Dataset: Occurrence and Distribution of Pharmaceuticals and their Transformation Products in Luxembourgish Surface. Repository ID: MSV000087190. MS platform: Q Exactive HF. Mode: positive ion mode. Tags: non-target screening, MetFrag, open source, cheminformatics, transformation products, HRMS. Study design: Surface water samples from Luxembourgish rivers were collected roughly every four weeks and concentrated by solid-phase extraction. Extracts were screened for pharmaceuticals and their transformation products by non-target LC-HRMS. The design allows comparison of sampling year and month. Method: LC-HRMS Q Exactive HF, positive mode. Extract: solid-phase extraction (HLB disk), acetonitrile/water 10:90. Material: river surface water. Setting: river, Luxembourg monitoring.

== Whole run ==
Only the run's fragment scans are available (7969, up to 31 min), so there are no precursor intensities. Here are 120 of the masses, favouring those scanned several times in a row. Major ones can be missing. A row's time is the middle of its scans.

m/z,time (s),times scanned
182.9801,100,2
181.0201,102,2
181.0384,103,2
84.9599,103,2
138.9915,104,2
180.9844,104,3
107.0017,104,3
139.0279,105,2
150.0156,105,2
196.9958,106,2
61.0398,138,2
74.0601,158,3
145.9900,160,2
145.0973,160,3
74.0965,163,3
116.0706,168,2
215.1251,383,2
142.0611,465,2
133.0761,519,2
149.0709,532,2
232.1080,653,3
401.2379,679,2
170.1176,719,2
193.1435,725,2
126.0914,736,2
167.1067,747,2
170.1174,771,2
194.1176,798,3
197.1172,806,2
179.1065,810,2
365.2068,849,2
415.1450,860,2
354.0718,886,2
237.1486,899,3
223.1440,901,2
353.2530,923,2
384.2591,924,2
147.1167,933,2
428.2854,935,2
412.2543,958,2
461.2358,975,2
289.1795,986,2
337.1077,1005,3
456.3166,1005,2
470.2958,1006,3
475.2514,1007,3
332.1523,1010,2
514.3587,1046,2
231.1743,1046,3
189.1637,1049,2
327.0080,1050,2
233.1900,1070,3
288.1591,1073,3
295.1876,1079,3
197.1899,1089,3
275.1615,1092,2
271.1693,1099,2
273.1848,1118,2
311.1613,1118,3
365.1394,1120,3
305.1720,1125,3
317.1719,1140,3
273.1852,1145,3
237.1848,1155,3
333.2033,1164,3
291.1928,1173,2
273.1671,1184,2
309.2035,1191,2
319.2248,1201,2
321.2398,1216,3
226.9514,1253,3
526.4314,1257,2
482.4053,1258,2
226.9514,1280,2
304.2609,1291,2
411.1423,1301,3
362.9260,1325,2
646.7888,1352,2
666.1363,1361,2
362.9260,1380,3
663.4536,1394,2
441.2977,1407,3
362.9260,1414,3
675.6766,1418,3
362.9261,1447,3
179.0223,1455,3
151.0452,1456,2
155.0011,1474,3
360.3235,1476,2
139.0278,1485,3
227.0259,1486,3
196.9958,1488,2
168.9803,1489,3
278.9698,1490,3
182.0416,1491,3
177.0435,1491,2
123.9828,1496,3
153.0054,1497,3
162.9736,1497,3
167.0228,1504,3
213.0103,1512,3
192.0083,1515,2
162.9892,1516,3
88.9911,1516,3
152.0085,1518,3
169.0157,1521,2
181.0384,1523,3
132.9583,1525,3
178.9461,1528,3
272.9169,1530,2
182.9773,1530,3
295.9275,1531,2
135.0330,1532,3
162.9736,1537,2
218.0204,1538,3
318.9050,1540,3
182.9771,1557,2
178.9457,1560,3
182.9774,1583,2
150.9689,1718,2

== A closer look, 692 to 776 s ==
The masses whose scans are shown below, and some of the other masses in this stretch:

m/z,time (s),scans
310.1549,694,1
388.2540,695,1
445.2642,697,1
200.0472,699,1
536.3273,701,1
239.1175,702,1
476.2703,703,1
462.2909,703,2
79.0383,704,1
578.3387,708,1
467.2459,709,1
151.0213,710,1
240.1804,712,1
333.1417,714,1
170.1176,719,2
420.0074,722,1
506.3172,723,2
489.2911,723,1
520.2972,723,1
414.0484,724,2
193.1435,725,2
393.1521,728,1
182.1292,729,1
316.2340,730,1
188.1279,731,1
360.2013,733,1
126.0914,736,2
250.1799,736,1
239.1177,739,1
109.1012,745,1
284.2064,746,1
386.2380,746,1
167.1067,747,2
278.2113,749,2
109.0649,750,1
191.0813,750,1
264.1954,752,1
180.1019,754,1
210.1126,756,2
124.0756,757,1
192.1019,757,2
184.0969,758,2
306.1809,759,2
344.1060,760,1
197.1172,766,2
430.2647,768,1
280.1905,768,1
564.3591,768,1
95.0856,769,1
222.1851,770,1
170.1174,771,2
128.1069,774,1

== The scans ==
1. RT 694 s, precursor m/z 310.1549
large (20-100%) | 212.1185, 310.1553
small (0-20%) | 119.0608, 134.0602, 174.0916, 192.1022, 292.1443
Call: Ion C18H20N3O2+, likely [M+H]+ of C18H19N3O2; structure open. Estimated probability 0.95. Class: Benzene and substituted derivatives.
Structure candidates for C18H19N3O2 [M+H]+, most likely first: CC(=O)CCC(=O)NC(=Nc1ccccc1)Nc1ccccc1 (in silico) (16%) | not listed (84%)
Peaks: 310.1553 C18H20N3O2+ (precursor) | 292.1443 C18H18N3O+ (H2O lost) | 212.1185 C13H14N3+ (C5H6O2 lost) | 192.1022 C11H14NO2+ (C7H6N2 lost) | 174.0916 C11H12NO+ (C7H8N2O lost) | 134.0602 C8H8NO+ (C10H12N2O lost) | 119.0608 C7H7N2+ (C11H13NO2 lost)

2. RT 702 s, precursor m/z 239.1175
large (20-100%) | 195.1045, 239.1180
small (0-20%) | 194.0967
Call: Composition C15H15N2O+; not identified further. Estimated probability 1.00.
Peaks: 239.1180 C15H15N2O+ (precursor) | 195.1045 C14H13N+• | 194.0967 C14H12N+ (CH3NO lost)

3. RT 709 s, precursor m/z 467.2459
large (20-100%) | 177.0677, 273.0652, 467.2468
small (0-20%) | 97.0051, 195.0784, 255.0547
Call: Ion C19H40NaO11+, likely [M+Na]+ of C19H40O11; structure open. Another ion of the same compound would help confirm this. Estimated probability 0.92.

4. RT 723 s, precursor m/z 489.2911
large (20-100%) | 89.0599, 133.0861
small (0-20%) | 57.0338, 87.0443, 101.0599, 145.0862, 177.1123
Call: Composition C21H45O12+; not identified further. Estimated probability 0.97.
Peaks: 177.1123 C8H17O4+ | 145.0862 C7H13O3+ | 133.0861 C6H13O3+ | 101.0599 C5H9O2+ | 89.0599 C4H9O2+ | 87.0443 C4H7O2+ | 57.0338 C3H5O+

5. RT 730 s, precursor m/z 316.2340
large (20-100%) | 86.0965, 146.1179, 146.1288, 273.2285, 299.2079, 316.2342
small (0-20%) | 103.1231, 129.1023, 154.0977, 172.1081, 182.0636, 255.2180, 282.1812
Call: Best ion formula, uncertain: C14H30N5O3+. Estimated probability 0.88.
Peaks: 316.2342 C14H30N5O3+ (precursor) | 299.2079 C14H27N4O3+ (NH3 lost) | 273.2285 C13H29N4O2+ (HNCO lost) | 255.2180 C13H27N4O+ (CH3NO2 lost) | 172.1081 C7H14N3O2+ (C7H16N2O lost) | 154.0977 C7H12N3O+ (C7H18N2O2 lost) | 146.1288 C6H16N3O+ (C8H14N2O2 lost) | 146.1179 C7H16NO2+ (C7H14N4O lost) | 129.1023 C6H13N2O+ (C8H17N3O2 lost) | 103.1231 C5H15N2+ | 86.0965 C5H12N+

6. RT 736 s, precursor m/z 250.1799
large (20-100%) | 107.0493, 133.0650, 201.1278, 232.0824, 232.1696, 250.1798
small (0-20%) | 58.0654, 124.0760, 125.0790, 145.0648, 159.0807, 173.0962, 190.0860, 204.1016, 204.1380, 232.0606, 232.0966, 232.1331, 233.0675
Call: C15H23NO2, [M+H]+: N,O-Didesvenlafaxine or an isomer (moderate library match). c1(O)ccc(C(CNC)C2(O)CCCCC2)cc1.
Peaks: 250.1798 C15H24NO2+ (precursor) | 232.1696 C15H22NO+ (H2O lost) | 201.1278 C14H17O+ | 173.0962 C12H13O+ | 133.0650 C9H9O+ (C6H15NO lost) | 107.0493 C7H7O+ (C8H17NO lost)

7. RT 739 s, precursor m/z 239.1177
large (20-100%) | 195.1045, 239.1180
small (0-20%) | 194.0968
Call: Ion C15H15N2O+, likely [M+H]+ of C15H14N2O; structure open. Estimated probability 0.97.
Structure candidates for C15H14N2O [M+H]+, most likely first: O=CNN1c2ccccc2CCc2ccccc21 (in silico) (12%) | 9-ethyl-3-carbazolecarboxaldehyde oxime, CCn1c2ccccc2c2cc(C=NO)ccc21 (7%) | not listed (81%)
Peaks: 239.1180 C15H15N2O+ (precursor) | 195.1045 C14H13N+• | 194.0968 C14H12N+ (CH3NO lost)

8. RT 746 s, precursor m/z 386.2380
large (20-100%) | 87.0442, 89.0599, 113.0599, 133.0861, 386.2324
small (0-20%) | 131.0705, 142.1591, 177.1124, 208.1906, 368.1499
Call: Small ions: 142.1591 C9H20N+, 133.0861 C6H13O3+, 113.0599 C6H9O2+, 89.0599 C4H9O2+, 87.0442 C4H7O2+. Commonly read as 133.0861 (polyethylene glycol unit), 89.0599 (polyethylene glycol unit), though other structures fit. Candidate ion formulas, none certain: C16H36NO9+, score 0.27. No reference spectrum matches.

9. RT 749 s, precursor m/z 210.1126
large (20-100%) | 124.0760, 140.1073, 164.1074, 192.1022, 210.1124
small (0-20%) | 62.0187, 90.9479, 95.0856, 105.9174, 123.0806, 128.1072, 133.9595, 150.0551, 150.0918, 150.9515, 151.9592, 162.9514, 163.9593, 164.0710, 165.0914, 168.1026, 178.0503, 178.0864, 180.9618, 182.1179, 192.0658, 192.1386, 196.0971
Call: Ion C11H16NO3+, likely [M+H]+ of C11H15NO3; structure open. Estimated probability 0.80.
Peaks: 210.1124 C11H16NO3+ (precursor) | 196.0971 C10H14NO3+ (CH2 lost) | 192.1022 C11H14NO2+ (H2O lost) | 182.1179 C10H16NO2+ (CO lost) | 178.0864 C10H12NO2+ (CH4O lost) | 168.1026 C9H14NO2+ (C2H2O lost) | 165.0914 C10H13O2+ (CH3NO lost) | 164.1074 C10H14NO+ (CH2O2 lost) | 164.0710 C9H10NO2+ (C2H6O lost) | 150.0918 C9H12NO+ (C2H4O2 lost) | 150.0551 C8H8NO2+ (C3H8O lost) | 140.1073 C8H14NO+ (C3H2O2 lost) | 128.1072 C7H14NO+ (C4H2O2 lost) | 124.0760 C7H10NO+ (C4H6O2 lost) | 123.0806 C8H11O+ (C3H5NO2 lost) | 95.0856 C7H11+ (C4H5NO3 lost)

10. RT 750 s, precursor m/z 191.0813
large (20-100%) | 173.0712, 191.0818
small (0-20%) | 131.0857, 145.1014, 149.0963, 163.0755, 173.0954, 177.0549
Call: Composition C10H11N2O2+; not identified further. Estimated probability 1.00.
Peaks: 191.0818 C10H11N2O2+ (precursor) | 173.0712 C10H9N2O+ (H2O lost)

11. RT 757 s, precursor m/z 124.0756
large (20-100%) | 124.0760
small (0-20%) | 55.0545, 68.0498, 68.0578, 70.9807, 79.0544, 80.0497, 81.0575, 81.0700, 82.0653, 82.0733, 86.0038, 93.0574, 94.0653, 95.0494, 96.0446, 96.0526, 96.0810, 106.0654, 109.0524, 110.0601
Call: Composition C7H10NO+; not identified further. Estimated probability 0.99.
Peaks: 124.0760 C7H10NO+ (precursor) | 110.0601 C6H8NO+ (CH2 lost) | 109.0524 C6H7NO+• | 106.0654 C7H8N+ (H2O lost) | 96.0810 C6H10N+ (CO lost) | 96.0446 C5H6NO+ (C2H4 lost) | 95.0494 C6H7O+ (CH3N lost) | 94.0653 C6H8N+ (CH2O lost) | 82.0653 C5H8N+ (C2H2O lost) | 81.0700 C6H9+ (HNCO lost) | 80.0497 C5H6N+ (C2H4O lost) | 79.0544 C6H7+ (CH3NO lost) | 68.0498 C4H6N+ (C3H4O lost) | 55.0545 C4H7+ (C3H3NO lost)

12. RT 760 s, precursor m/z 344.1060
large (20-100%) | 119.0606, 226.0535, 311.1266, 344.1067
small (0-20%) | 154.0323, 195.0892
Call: Ion C17H18N3O3S+, likely [M+H]+ of C17H17N3O3S; structure open. Estimated probability 0.99. Class: Benzimidazoles.
Structure candidates for C17H17N3O3S [M+H]+, most likely first: Cc1c(OCCC(=O)O)ccnc1CSc1nc2ccccc2[nH]1 (in silico) (22%) | not listed (78%)
Peaks: 344.1067 C17H18N3O3S+ (precursor) | 311.1266 C17H17N3O3+• | 226.0535 C10H12NO3S+ (C7H6N2 lost) | 154.0323 C7H8NOS+ (C10H10N2O2 lost) | 119.0606 C7H7N2+

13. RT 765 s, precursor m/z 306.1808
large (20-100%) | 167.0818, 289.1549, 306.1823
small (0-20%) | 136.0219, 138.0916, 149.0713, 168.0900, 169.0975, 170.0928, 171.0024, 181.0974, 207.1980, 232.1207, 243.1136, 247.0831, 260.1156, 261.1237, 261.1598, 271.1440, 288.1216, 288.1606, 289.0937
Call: Best ion formula, uncertain: C16H24N3O3+. Estimated probability 0.86.
Peaks: 306.1823 C16H24N3O3+ (precursor) | 289.1549 C16H21N2O3+ (NH3 lost) | 271.1440 C16H19N2O2+ (H2O + NH3 lost) | 261.1598 C15H21N2O2+ (CH3NO lost) | 261.1237 C14H17N2O3+ (C2H7N lost) | 243.1136 C14H15N2O2+ | 181.0974 C9H13N2O2+ (C7H11NO lost) | 170.0928 C7H12N3O2+ (C9H12O lost) | 169.0975 C8H13N2O2+ (C8H11NO lost) | 167.0818 C8H11N2O2+ (C8H13NO lost) | 149.0713 C8H9N2O+ (C8H15NO2 lost) | 138.0916 C8H12NO+ (C8H12N2O2 lost)

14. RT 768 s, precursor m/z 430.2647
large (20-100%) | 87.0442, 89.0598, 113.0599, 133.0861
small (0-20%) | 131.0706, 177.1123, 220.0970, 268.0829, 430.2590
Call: Ion C18H40NO10+, likely [M+NH4]+ of C18H36O10; structure open. Estimated probability 0.95.
Structure candidates for C18H36O10 [M+NH4]+, most likely first: COC(=O)CCOCCOCCOCCOCCOCCOCCOCCO (10%) | O=C(O)CCCOCCOCCOCCOCCOCCOCCOCCO (in silico) (6%) | CC(=O)C(O)COCCOCCOCCOCCOCCOCCOCCO (in silico) (3%) | not listed (81%)
Peaks: 220.0970 C12H14NO3+ | 177.1123 C8H17O4+ | 133.0861 C6H13O3+ | 131.0706 C6H11O3+ | 113.0599 C6H9O2+ | 89.0598 C4H9O2+ | 87.0442 C4H7O2+

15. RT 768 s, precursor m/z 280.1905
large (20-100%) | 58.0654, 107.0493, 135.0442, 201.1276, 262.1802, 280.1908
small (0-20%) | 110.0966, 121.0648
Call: C16H25NO3, seen as [M+H]+. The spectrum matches Tramadol N-Oxide, COc1cccc(C2(O)CCCCC2C[N+](C)(C)[O-])c1 (MSI level 2).
Peaks: 280.1908 C16H26NO3+ (precursor) | 262.1802 C16H24NO2+ (H2O lost) | 201.1276 C14H17O+ | 135.0442 C8H7O2+ (C8H19NO lost) | 121.0648 C8H9O+ (C8H17NO2 lost) | 110.0966 C7H12N+ (C9H14O3 lost) | 58.0654 C3H8N+ dimethyliminium

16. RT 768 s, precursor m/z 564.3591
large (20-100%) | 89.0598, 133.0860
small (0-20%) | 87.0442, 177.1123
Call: Formula C24H50O13, ion [M+NH4]+. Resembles dodecaethylene glycol (OCCOCCOCCOCCOCCOCCOCCOCCOCCOCCOCCOCCO) but not peak for peak; possibly an isomer.
Peaks: 177.1123 C8H17O4+ | 133.0860 C6H13O3+ | 89.0598 C4H9O2+ | 87.0442 C4H7O2+

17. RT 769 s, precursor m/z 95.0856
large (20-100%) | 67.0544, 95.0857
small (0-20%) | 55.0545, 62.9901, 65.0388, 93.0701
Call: Composition C7H11+; not identified further. Estimated probability 1.00.
Peaks: 95.0857 C7H11+ (precursor) | 67.0544 C5H7+ (C2H4 lost) | 65.0388 C5H5+ (C2H6 lost) | 55.0545 C4H7+ (C3H4 lost)

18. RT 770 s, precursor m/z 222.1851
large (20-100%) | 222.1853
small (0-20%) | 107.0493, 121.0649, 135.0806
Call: Composition C14H24NO+; not identified further. Estimated probability 1.00.
Peaks: 222.1853 C14H24NO+ (precursor) | 135.0806 C9H11O+ (C5H13N lost) | 121.0649 C8H9O+ (C6H15N lost) | 107.0493 C7H7O+ (C7H17N lost)

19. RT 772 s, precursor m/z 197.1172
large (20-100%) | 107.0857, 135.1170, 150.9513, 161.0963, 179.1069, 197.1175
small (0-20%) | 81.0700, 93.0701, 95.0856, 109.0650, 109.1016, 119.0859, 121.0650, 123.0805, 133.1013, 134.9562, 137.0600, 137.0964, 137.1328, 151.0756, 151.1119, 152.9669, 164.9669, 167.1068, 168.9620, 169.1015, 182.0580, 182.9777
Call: C11H16O3, [M+H]+: Loliolide or an isomer (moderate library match). CC1(C)CC(O)CC2(C)OC(=O)C=C12.
Peaks: 197.1175 C11H17O3+ (precursor) | 179.1069 C11H15O2+ (H2O lost) | 161.0963 C11H13O+ (2 H2O lost) | 151.1119 C10H15O+ (CH2O2 lost) | 151.0756 C9H11O2+ (C2H6O lost) | 137.0964 C9H13O+ (C2H4O2 lost) | 137.0600 C8H9O2+ (C3H8O lost) | 135.1170 C10H15+ (CH2O3 lost) | 133.1013 C10H13+ (CH2O2 + H2O lost) | 123.0805 C8H11O+ (C3H6O2 lost) | 121.0650 C8H9O+ (C3H8O2 lost) | 119.0859 C9H11+ (C2H6O3 lost) | 109.1016 C8H13+ (C3H4O3 lost) | 109.0650 C7H9O+ (C4H8O2 lost) | 107.0857 C8H11+ (C3H6O3 lost) | 95.0856 C7H11+ (C4H6O3 lost) | 93.0701 C7H9+ (C4H8O3 lost) | 81.0700 C6H9+ (C5H8O3 lost)

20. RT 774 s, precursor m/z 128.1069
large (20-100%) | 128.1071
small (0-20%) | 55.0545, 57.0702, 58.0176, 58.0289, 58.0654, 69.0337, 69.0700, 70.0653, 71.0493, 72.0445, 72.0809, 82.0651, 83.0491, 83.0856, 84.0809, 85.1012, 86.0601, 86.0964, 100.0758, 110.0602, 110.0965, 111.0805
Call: Composition C7H14NO+; not identified further. Estimated probability 0.99.
Peaks: 128.1071 C7H14NO+ (precursor) | 111.0805 C7H11O+ (NH3 lost) | 110.0965 C7H12N+ (H2O lost) | 100.0758 C5H10NO+ (C2H4 lost) | 86.0964 C5H12N+ (C2H2O lost) | 86.0601 C4H8NO+ (C3H6 lost) | 85.1012 C6H13+ (HNCO lost) | 84.0809 C5H10N+ (C2H4O lost) | 83.0856 C6H11+ (CH3NO lost) | 83.0491 C5H7O+ (C2H7N lost) | 82.0651 C5H8N+ (C2H6O lost) | 72.0809 C4H10N+ (C3H4O lost) | 72.0445 C3H6NO+ (C4H8 lost) | 71.0493 C4H7O+ (C3H7N lost) | 70.0653 C4H8N+ (C3H6O lost) | 69.0700 C5H9+ (C2H5NO lost) | 69.0337 C4H5O+ (C3H9N lost) | 58.0654 C3H8N+ (C4H6O lost) | 58.0289 C2H4NO+ (C5H10 lost) | 57.0702 C4H9+ (C3H5NO lost) | 55.0545 C4H7+ (C3H7NO lost)

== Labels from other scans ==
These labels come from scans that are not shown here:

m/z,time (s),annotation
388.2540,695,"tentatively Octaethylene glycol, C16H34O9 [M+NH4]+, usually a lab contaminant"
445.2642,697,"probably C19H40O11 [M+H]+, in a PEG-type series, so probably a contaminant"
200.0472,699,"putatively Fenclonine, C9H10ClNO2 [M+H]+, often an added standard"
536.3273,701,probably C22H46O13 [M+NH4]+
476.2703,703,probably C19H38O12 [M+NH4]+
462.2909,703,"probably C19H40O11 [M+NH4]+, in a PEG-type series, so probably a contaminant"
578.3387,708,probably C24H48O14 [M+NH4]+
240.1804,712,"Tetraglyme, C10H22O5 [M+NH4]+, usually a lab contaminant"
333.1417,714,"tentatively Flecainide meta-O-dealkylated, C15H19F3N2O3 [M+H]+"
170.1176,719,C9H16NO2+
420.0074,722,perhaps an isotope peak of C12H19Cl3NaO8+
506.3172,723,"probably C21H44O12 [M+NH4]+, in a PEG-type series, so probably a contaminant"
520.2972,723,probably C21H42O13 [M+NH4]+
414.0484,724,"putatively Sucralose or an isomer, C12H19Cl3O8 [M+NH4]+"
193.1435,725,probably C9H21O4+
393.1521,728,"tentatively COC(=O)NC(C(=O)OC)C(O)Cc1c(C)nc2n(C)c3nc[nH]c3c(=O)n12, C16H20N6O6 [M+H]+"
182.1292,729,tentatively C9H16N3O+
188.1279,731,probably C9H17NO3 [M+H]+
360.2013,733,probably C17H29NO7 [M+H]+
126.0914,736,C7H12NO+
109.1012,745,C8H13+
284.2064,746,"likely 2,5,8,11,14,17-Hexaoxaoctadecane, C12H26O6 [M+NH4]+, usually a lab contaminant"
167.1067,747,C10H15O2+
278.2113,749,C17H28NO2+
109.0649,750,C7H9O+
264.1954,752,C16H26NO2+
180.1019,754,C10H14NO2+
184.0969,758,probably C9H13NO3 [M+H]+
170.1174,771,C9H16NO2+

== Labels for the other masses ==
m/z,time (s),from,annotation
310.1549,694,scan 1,probably C18H19N3O2 [M+H]+
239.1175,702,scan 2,C15H15N2O+
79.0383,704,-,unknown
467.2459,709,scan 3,probably C19H40O11 [M+Na]+
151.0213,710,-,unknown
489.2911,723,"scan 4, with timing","probably [M+H]+ of the molecule that gives 506.3172 (C21H44O12), in a PEG-type series, so probably a contaminant"
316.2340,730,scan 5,tentatively C14H30N5O3+
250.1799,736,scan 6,"tentatively N,O-Didesvenlafaxine or an isomer, C15H23NO2 [M+H]+"
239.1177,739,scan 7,probably C15H14N2O [M+H]+
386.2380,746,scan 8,unknown
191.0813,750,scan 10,C10H11N2O2+
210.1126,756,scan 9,probably C11H15NO3 [M+H]+
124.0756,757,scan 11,C7H10NO+
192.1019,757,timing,probably [M+H-H2O]+ of the molecule that gives 210.1126 (C11H15NO3)
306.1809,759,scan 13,tentatively C16H24N3O3+
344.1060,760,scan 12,probably C17H17N3O3S [M+H]+
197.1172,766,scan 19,"tentatively Loliolide or an isomer, C11H16O3 [M+H]+"
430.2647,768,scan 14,probably C18H36O10 [M+NH4]+
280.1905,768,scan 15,"putatively Tramadol N-Oxide, C16H25NO3 [M+H]+"
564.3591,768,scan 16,"tentatively dodecaethylene glycol or an isomer, C24H50O13 [M+NH4]+, usually a lab contaminant"
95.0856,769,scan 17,C7H11+
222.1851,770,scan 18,C14H24NO+
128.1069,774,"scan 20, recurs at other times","C7H14NO+ (perhaps background, or a peak's tail)"

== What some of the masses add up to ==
- At 723 s, 2 masses probably come from one molecule, C21H44O12, in a PEG-type series, so probably a contaminant: 506.3172 [M+NH4]+ and 489.2911 [M+H]+.
- At 756 s, 2 masses probably come from one molecule, C11H15NO3: 210.1126 [M+H]+ and 192.1019 [M+H-H2O]+.